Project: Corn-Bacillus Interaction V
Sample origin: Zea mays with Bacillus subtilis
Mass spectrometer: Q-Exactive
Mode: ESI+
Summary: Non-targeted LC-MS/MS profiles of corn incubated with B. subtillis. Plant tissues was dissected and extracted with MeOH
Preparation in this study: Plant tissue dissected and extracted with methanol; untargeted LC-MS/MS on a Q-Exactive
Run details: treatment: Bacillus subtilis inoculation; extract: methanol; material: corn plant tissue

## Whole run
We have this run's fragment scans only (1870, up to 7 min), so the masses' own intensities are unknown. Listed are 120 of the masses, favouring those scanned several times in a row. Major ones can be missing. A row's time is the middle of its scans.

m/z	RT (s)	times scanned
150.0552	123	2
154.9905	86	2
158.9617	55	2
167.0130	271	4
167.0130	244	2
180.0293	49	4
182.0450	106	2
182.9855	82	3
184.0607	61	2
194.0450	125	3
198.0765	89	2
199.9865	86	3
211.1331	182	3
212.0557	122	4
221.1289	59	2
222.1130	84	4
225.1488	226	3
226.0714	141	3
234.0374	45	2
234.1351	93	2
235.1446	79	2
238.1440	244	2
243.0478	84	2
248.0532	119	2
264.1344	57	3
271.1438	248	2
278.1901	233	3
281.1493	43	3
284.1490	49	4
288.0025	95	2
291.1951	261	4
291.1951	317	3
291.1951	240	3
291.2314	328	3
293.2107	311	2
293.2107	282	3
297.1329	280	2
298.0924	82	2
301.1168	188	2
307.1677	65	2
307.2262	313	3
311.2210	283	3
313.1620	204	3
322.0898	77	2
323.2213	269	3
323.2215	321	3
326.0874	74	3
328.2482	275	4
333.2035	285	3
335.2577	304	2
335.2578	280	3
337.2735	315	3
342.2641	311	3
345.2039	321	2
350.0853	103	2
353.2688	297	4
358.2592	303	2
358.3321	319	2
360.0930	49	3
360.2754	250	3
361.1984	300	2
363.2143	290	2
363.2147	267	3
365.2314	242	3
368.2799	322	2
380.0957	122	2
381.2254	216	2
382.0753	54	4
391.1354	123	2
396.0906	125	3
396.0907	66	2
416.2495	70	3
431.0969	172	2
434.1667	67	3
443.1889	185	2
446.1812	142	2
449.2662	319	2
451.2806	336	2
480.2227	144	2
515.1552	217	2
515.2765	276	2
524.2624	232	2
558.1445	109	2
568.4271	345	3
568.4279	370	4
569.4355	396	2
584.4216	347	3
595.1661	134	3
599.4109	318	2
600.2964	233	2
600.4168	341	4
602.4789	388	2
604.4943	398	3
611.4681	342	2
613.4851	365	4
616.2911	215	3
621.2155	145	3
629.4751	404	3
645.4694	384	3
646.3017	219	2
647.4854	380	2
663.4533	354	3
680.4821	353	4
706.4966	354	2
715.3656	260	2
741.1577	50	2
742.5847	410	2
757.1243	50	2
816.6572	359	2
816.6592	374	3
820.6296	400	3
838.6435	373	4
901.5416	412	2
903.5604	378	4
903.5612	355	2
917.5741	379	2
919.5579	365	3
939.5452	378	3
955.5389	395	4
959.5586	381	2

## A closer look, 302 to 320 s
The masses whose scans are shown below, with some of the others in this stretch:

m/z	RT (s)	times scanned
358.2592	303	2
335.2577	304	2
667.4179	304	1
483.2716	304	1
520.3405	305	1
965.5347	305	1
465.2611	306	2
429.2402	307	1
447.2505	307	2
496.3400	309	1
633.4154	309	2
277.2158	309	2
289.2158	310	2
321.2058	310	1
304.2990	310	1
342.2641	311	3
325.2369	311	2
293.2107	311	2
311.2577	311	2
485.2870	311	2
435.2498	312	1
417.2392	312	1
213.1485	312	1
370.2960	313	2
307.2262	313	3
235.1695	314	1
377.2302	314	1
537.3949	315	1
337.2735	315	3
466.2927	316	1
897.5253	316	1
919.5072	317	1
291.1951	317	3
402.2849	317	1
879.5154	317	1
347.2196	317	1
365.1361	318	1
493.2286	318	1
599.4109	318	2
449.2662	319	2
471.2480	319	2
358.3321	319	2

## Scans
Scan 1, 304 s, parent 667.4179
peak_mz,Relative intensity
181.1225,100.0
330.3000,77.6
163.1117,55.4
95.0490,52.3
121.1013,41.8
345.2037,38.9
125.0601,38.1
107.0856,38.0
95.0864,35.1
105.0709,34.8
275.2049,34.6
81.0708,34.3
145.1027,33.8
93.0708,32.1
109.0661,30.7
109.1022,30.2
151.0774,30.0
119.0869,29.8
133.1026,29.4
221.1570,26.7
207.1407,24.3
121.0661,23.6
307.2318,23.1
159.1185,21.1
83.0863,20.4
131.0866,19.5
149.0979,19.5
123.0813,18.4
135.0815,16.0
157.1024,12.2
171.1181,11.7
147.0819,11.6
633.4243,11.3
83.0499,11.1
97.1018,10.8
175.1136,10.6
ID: Tentative composition C38H60NaO8+. Another ion of the same compound would help confirm this.
Peak formulas, by exact mass: 81.0708: C6H9+; 83.0499: C5H7O+; 83.0863: C6H11+; 93.0708: C7H9+; 95.0490: C6H7O+; 95.0864: C7H11+; 97.1018: C7H13+; 105.0709: C8H9+; 107.0856: C8H11+; 109.1022: C8H13+; 121.1013: C9H13+; 123.0813: C8H11O+; 125.0601: C7H9O2+; 131.0866: C10H11+; 135.0815: C9H11O+; 163.1117: C11H15O+; 181.1225: C11H17O2+; 345.2037: C19H30NaO4+

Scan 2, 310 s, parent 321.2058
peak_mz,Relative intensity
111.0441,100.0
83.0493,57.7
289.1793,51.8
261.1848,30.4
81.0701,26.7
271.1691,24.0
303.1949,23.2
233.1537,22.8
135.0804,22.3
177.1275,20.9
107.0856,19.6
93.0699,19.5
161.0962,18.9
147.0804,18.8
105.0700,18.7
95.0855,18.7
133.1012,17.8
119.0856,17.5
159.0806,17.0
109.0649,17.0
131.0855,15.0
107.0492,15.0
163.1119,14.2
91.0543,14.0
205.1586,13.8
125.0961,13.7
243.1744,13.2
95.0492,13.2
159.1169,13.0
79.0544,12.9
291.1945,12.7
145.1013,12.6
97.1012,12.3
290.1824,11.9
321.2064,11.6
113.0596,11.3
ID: Tentatively the lipid FA 18:5;O2 methyl ester (C19H28O4, [M+H]+).
Peak formulas, by exact mass: 79.0544: C6H7+; 81.0701: C6H9+; 83.0493: C5H7O+; 91.0543: C7H7+; 93.0699: C7H9+; 95.0492: C6H7O+; 95.0855: C7H11+; 97.1012: C7H13+; 105.0700: C8H9+; 107.0492: C7H7O+; 107.0856: C8H11+; 109.0649: C7H9O+; 111.0441: C6H7O2+; 113.0596: C6H9O2+; 119.0856: C9H11+; 125.0961: C8H13O+; 131.0855: C10H11+; 133.1012: C10H13+; 135.0804: C9H11O+; 145.1013: C11H13+; 147.0804: C10H11O+; 159.0806: C11H11O+; 159.1169: C12H15+; 161.0962: C11H13O+; 163.1119: C11H15O+; 177.1275: C12H17O+; 205.1586: C14H21O+; 233.1537: C15H21O2+ (C4H8O2 lost); 243.1744: C17H23O+ (C2H6O3 lost); 261.1848: C17H25O2+ (C2H4O2 lost); 271.1691: C18H23O2+; 289.1793: C18H25O3+ (CH4O lost); 291.1945: C18H27O3+ (CH2O lost); 303.1949: C19H27O3+ (H2O lost); 321.2064: C19H29O4+ (precursor)

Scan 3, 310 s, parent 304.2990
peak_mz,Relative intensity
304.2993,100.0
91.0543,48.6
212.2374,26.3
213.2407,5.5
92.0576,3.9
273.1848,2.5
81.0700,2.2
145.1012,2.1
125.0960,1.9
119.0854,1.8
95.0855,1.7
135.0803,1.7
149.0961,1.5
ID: [M]+ of C21H38N; probably Benzododecinium, CCCCCCCCCCCC[N+](C)(C)Cc1ccccc1 or a near isomer. Likely class: Benzene and substituted derivatives.
Peak formulas, by exact mass: 81.0700: C6H9+; 91.0543: C7H7+; 145.1012: C11H13+; 212.2374: C14H30N+ (C7H8 lost); 304.2993: C21H38N+ (precursor)

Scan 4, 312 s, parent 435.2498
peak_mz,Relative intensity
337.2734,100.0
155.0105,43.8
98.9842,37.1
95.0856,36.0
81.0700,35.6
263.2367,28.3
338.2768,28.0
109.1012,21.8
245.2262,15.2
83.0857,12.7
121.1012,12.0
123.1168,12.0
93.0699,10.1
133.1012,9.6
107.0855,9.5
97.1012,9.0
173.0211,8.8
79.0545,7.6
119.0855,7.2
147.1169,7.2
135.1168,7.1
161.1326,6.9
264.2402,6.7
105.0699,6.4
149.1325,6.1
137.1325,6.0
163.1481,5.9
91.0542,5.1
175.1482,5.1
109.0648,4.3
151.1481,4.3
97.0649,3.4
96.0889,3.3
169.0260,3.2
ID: Tentatively the lipid LPA 18:2 (C21H39O7P, [M+H]+).
Peak formulas, by exact mass: 79.0545: C6H7+; 81.0700: C6H9+; 83.0857: C6H11+; 91.0542: C7H7+; 93.0699: C7H9+; 95.0856: C7H11+; 97.1012: C7H13+; 98.9842: H4O4P+; 105.0699: C8H9+; 107.0855: C8H11+; 109.0648: C7H9O+; 109.1012: C8H13+; 119.0855: C9H11+; 121.1012: C9H13+; 123.1168: C9H15+; 133.1012: C10H13+; 135.1168: C10H15+; 137.1325: C10H17+; 147.1169: C11H15+; 149.1325: C11H17+; 151.1481: C11H19+; 155.0105: C3H8O5P+; 161.1326: C12H17+; 163.1481: C12H19+; 173.0211: C3H10O6P+; 175.1482: C13H19+; 245.2262: C18H29+; 263.2367: C18H31O+; 337.2734: C21H37O3+ (H3PO4 lost)

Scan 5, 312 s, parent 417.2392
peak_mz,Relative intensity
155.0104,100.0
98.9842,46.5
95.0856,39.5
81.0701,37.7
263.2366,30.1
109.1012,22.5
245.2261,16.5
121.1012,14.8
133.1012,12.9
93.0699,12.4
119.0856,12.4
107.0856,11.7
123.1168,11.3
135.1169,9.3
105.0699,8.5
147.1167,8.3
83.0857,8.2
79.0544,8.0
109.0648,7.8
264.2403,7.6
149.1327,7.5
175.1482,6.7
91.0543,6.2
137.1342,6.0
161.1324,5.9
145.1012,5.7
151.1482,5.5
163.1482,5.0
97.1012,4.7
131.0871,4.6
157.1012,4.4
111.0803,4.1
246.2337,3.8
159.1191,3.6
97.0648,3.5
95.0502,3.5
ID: Elutes with scan 4, and the two masses fit one molecule, C21H39O7P, as [M+H]+ there and [M+H-H2O]+ here. So this ion is probably C21H38O6P+.
Peak formulas, by exact mass: 79.0544: C6H7+; 81.0701: C6H9+; 83.0857: C6H11+; 91.0543: C7H7+; 93.0699: C7H9+; 95.0856: C7H11+; 97.1012: C7H13+; 98.9842: H4O4P+; 105.0699: C8H9+; 107.0856: C8H11+; 109.0648: C7H9O+; 109.1012: C8H13+; 111.0803: C7H11O+; 119.0856: C9H11+; 121.1012: C9H13+; 123.1168: C9H15+; 133.1012: C10H13+; 135.1169: C10H15+; 145.1012: C11H13+; 147.1167: C11H15+; 149.1327: C11H17+; 151.1482: C11H19+; 155.0104: C3H8O5P+; 157.1012: C12H13+; 161.1324: C12H17+; 163.1482: C12H19+; 175.1482: C13H19+; 245.2261: C18H29+; 263.2366: C18H31O+
Possible structures for C21H37O6P [M+H]+ (probability): CPA(18:2(9Z,12Z)/0:0), CCCCCC=CCC=CCCCCCCCC(=O)OCC1COP(=O)(O)O1, p=43%; not listed, p=57%

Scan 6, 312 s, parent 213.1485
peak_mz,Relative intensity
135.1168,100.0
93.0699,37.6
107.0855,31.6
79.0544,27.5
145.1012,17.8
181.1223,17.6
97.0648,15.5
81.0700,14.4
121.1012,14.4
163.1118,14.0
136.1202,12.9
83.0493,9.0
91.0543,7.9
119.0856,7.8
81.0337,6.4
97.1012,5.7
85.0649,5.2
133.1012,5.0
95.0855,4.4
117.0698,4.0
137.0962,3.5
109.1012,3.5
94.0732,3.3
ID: Likely formula C12H20O3 ([M+H]+, ion C12H21O3+).
Peak formulas, by exact mass: 79.0544: C6H7+; 81.0337: C5H5O+; 81.0700: C6H9+; 83.0493: C5H7O+; 85.0649: C5H9O+; 91.0543: C7H7+; 93.0699: C7H9+; 95.0855: C7H11+; 97.0648: C6H9O+; 97.1012: C7H13+; 107.0855: C8H11+; 117.0698: C9H9+; 119.0856: C9H11+; 121.1012: C9H13+ (C3H8O3 lost); 133.1012: C10H13+; 135.1168: C10H15+ (C2H6O3 lost); 145.1012: C11H13+; 163.1118: C11H15O+; 181.1223: C11H17O2+ (CH4O lost)

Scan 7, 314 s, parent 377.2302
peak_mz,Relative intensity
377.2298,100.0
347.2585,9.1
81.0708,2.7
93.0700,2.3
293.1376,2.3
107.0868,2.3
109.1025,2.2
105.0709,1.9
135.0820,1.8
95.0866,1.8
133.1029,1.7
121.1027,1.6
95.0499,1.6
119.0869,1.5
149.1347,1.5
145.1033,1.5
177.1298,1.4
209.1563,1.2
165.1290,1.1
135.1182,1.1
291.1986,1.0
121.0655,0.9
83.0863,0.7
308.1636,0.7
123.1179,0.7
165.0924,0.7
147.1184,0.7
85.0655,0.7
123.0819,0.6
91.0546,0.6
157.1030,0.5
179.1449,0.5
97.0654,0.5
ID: Tentative composition C20H34NaO5+.

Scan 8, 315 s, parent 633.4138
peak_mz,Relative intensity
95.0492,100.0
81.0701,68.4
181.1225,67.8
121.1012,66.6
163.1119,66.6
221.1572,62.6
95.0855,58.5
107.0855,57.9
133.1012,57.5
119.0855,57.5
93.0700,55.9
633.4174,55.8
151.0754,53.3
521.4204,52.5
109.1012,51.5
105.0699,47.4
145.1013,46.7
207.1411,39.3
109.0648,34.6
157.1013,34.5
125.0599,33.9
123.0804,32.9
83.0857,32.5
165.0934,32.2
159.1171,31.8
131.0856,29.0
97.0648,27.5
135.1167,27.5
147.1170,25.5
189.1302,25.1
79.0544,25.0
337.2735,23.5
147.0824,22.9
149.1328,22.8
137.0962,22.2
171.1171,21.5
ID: Tentative composition C40H57O6+.
Peak formulas, by exact mass: 79.0544: C6H7+; 81.0701: C6H9+; 83.0857: C6H11+; 93.0700: C7H9+; 95.0492: C6H7O+; 95.0855: C7H11+; 97.0648: C6H9O+; 105.0699: C8H9+; 107.0855: C8H11+; 109.0648: C7H9O+; 109.1012: C8H13+; 119.0855: C9H11+; 121.1012: C9H13+; 123.0804: C8H11O+; 125.0599: C7H9O2+; 131.0856: C10H11+; 133.1012: C10H13+; 135.1167: C10H15+; 137.0962: C9H13O+; 145.1013: C11H13+; 147.1170: C11H15+; 149.1328: C11H17+; 151.0754: C9H11O2+; 157.1013: C12H13+; 159.1171: C12H15+; 163.1119: C11H15O+; 171.1171: C13H15+; 181.1225: C11H17O2+; 337.2735: C21H37O3+; 633.4174: C40H57O6+ (precursor)

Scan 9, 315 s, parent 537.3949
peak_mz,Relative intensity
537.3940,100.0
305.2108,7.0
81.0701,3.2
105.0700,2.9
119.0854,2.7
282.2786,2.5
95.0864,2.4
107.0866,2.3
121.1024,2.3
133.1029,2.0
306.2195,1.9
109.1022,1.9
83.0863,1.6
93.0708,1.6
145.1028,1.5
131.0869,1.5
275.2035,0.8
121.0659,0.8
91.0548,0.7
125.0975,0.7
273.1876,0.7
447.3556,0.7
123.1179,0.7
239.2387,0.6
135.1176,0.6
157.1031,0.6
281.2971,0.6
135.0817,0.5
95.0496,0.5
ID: Tentative composition C35H53O4+. This scan alone may not settle the call.
Peak formulas, by exact mass: 81.0701: C6H9+; 83.0863: C6H11+; 91.0548: C7H7+; 93.0708: C7H9+; 95.0496: C6H7O+; 95.0864: C7H11+; 105.0700: C8H9+; 107.0866: C8H11+; 109.1022: C8H13+; 119.0854: C9H11+; 121.0659: C8H9O+; 123.1179: C9H15+; 135.1176: C10H15+; 239.2387: C16H31O+; 305.2108: C19H29O3+; 306.2195: C19H30O3+•; 537.3940: C35H53O4+ (precursor)

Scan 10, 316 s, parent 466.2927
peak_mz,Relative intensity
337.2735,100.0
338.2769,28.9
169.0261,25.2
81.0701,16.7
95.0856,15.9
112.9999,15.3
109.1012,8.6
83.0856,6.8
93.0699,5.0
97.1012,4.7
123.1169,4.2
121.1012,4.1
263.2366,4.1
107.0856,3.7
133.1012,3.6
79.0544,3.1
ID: Tentatively CCCCCC=CCC=CCCCCCCCC(=O)OCC(O)COP(=O)(O)OC or a related isomer (C22H41O7P, [M+NH4]+). Likely class: Glycerophospholipids.
Peak formulas, by exact mass: 81.0701: C6H9+; 83.0856: C6H11+; 93.0699: C7H9+; 95.0856: C7H11+; 97.1012: C7H13+; 109.1012: C8H13+; 112.9999: CH6O4P+; 121.1012: C9H13+; 123.1169: C9H15+; 169.0261: C4H10O5P+; 263.2366: C18H31O+; 337.2735: C21H37O3+

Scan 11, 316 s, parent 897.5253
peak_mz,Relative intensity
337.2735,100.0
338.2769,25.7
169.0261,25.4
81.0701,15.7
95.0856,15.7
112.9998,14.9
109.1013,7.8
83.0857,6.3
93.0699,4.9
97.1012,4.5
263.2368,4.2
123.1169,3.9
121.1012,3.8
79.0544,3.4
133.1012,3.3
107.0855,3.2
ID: Elutes with scan 10, and together they fit one molecule, C22H41O7P, as [M+NH4]+ there and [2M+H]+ here. The ion is then C44H83O14P2+.
Peak formulas, by exact mass: 81.0701: C6H9+; 83.0857: C6H11+; 93.0699: C7H9+; 95.0856: C7H11+; 97.1012: C7H13+; 109.1013: C8H13+; 112.9998: CH6O4P+; 169.0261: C4H10O5P+; 263.2368: C18H31O+; 337.2735: C21H37O3+

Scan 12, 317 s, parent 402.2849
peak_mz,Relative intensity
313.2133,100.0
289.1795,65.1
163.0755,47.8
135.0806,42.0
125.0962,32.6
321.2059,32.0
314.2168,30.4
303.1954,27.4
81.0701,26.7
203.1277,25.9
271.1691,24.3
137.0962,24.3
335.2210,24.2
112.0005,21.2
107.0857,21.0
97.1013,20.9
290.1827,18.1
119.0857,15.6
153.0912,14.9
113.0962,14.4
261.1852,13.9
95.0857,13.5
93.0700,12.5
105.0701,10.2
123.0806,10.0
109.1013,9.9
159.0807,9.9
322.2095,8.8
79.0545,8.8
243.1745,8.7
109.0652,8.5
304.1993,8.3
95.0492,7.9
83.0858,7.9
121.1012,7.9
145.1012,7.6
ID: Likely formula C21H36O6 ([M+NH4]+, ion C21H40NO6+).
Peak formulas, by exact mass: 79.0545: C6H7+; 81.0701: C6H9+; 83.0858: C6H11+; 93.0700: C7H9+; 95.0492: C6H7O+; 95.0857: C7H11+; 97.1013: C7H13+; 105.0701: C8H9+; 107.0857: C8H11+; 109.0652: C7H9O+; 109.1013: C8H13+; 113.0962: C7H13O+; 119.0857: C9H11+; 121.1012: C9H13+; 123.0806: C8H11O+; 125.0962: C8H13O+; 135.0806: C9H11O+; 137.0962: C9H13O+; 145.1012: C11H13+; 153.0912: C9H13O2+; 159.0807: C11H11O+; 163.0755: C10H11O2+; 203.1277: C10H19O4+; 271.1691: C18H23O2+; 289.1795: C18H25O3+; 303.1954: C19H27O3+; 321.2059: C19H29O4+; 335.2210: C20H31O4+

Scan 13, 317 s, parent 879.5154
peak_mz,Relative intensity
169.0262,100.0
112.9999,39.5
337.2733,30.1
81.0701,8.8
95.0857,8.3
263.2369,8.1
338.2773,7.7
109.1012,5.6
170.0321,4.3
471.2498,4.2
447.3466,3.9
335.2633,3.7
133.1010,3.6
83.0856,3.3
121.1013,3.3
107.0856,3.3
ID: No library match. No confident formula. By mass alone: 109.1012 C8H13+, 95.0857 C7H11+, 81.0701 C6H9+.

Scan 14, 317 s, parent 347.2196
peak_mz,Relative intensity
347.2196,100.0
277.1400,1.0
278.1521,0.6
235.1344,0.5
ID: Likely formula C19H32O4 ([M+Na]+, ion C19H32NaO4+). This scan alone may not settle the call.
Peak formulas, by exact mass: 235.1344: C14H19O3+; 277.1400: C14H22NaO4+ (C5H10 lost); 347.2196: C19H32NaO4+ (precursor)

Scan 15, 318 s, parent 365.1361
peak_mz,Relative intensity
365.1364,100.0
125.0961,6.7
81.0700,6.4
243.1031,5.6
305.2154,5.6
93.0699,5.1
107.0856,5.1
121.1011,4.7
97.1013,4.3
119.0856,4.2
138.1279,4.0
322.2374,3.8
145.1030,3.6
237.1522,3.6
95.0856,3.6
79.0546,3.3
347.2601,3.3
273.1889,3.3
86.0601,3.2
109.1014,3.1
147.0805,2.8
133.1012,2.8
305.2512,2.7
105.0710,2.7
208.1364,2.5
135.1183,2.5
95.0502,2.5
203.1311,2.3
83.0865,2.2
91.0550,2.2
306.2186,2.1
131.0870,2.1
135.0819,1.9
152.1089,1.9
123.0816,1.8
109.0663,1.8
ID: Tentatively Di(propylene glycol) dibenzoate, CC(COCC(C)OC(=O)c1ccccc1)OC(=O)c1ccccc1 or a related isomer (C20H22O5, [M+Na]+). Another ion of the same compound would help confirm this.
Peak formulas, by exact mass: 79.0546: C6H7+; 81.0700: C6H9+; 83.0865: C6H11+; 91.0550: C7H7+; 93.0699: C7H9+; 95.0502: C6H7O+; 95.0856: C7H11+; 97.1013: C7H13+; 105.0710: C8H9+; 107.0856: C8H11+; 109.1014: C8H13+; 119.0856: C9H11+; 121.1011: C9H13+; 123.0816: C8H11O+; 125.0961: C8H13O+; 133.1012: C10H13+; 147.0805: C10H11O+; 243.1031: C15H15O3+; 365.1364: C20H22NaO5+ (precursor)

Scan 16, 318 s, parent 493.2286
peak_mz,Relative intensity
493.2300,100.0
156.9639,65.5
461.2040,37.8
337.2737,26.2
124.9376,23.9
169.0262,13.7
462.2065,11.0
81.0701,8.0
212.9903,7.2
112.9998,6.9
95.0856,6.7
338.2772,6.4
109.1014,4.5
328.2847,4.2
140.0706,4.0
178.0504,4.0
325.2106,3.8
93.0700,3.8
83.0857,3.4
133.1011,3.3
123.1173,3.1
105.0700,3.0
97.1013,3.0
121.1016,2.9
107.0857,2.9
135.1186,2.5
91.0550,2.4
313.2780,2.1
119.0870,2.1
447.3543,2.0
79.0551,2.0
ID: Elutes with scan 10, and together they fit one molecule, C22H41O7P, as [M+NH4]+ there and [M+2Na-H]+ here. Going by this scan only: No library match. No confident formula. Neutral losses: CH4O to 461.2040. By mass alone: 133.1011 C10H13+, 109.1014 C8H13+, 95.0856 C7H11+, 93.0700 C7H9+, 83.0857 C6H11+, 81.0701 C6H9+.

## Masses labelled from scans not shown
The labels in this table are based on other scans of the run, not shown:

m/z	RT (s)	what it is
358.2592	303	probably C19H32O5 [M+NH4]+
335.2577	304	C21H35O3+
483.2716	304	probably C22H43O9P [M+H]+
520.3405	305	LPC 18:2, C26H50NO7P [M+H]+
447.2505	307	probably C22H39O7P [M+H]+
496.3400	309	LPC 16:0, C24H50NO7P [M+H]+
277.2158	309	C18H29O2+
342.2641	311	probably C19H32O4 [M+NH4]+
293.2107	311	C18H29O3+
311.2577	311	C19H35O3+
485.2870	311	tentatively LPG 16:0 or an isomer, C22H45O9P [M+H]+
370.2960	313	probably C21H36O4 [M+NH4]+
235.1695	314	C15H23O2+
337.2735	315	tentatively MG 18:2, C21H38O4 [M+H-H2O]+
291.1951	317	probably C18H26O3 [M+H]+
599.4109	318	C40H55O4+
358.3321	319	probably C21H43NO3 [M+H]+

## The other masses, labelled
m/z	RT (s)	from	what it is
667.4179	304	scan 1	tentatively C38H60NaO8+
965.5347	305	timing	probably [2M+H]+ of the molecule that gives 483.2716 (C22H43O9P)
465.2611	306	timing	probably [M+H-H2O]+ of the molecule that gives 483.2716 (C22H43O9P)
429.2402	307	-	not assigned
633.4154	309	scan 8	tentatively C40H57O6+
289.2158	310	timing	probably [M+H-2H2O]+ of the molecule that gives 342.2641 (C19H32O4)
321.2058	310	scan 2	tentatively FA 18:5;O2 methyl ester, C19H28O4 [M+H]+
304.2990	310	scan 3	likely Benzododecinium or an isomer, C21H38N [M]+, usually a lab contaminant
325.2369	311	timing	probably [M+H]+ of the molecule that gives 342.2641 (C19H32O4)
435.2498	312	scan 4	tentatively LPA 18:2, C21H39O7P [M+H]+
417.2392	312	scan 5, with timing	probably [M+H-H2O]+ of the molecule that gives 435.2498 (tentatively LPA 18:2)
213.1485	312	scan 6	probably C12H20O3 [M+H]+
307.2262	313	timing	probably [M+H-H2O]+ of the molecule that gives 342.2641 (C19H32O4)
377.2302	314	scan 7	tentatively C20H34NaO5+
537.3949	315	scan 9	tentatively C35H53O4+
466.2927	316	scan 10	tentatively CCCCCC=CCC=CCCCCCCCC(=O)OCC(O)COP(=O)(O)OC or an isomer, C22H41O7P [M+NH4]+
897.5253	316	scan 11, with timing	probably [2M+H]+ of the molecule that gives 466.2927 (tentatively CCCCCC=CCC=CCCCCCCCC(=O)OCC(O)COP(=O)(O)OC or an isomer)
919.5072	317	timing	probably [2M+Na]+ of the molecule that gives 466.2927 (tentatively CCCCCC=CCC=CCCCCCCCC(=O)OCC(O)COP(=O)(O)OC or an isomer)
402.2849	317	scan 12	probably C21H36O6 [M+NH4]+
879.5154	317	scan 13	not assigned
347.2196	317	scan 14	probably C19H32O4 [M+Na]+
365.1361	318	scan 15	tentatively Di(propylene glycol) dibenzoate or an isomer, C20H22O5 [M+Na]+, usually a lab contaminant
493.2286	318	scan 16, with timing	probably [M+2Na-H]+ of the molecule that gives 466.2927 (tentatively CCCCCC=CCC=CCCCCCCCC(=O)OCC(O)COP(=O)(O)OC or an isomer)
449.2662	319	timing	probably [M+H]+ of the molecule that gives 466.2927 (tentatively CCCCCC=CCC=CCCCCCCCC(=O)OCC(O)COP(=O)(O)OC or an isomer)
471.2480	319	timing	probably [M+Na]+ of the molecule that gives 466.2927 (tentatively CCCCCC=CCC=CCCCCCCCC(=O)OCC(O)COP(=O)(O)OC or an isomer)

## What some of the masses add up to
- At 304 s, 3 masses probably come from one molecule, C22H43O9P: 483.2716 [M+H]+, 465.2611 [M+H-H2O]+ and 965.5347 [2M+H]+.
- At 311 s, 4 masses probably come from one molecule, C19H32O4: 342.2641 [M+NH4]+, 325.2369 [M+H]+, 307.2262 [M+H-H2O]+ and 289.2158 [M+H-2H2O]+.
- At 312 s, 2 masses probably come from one molecule, tentatively LPA 18:2 (C21H39O7P): 435.2498 [M+H]+ and 417.2392 [M+H-H2O]+.
- At 316 s, 6 masses probably come from one molecule, tentatively CCCCCC=CCC=CCCCCCCCC(=O)OCC(O)COP(=O)(O)OC or an isomer (C22H41O7P): 466.2927 [M+NH4]+, 449.2662 [M+H]+, 471.2480 [M+Na]+, 493.2286 [M+2Na-H]+, 897.5253 [2M+H]+ and 919.5072 [2M+Na]+.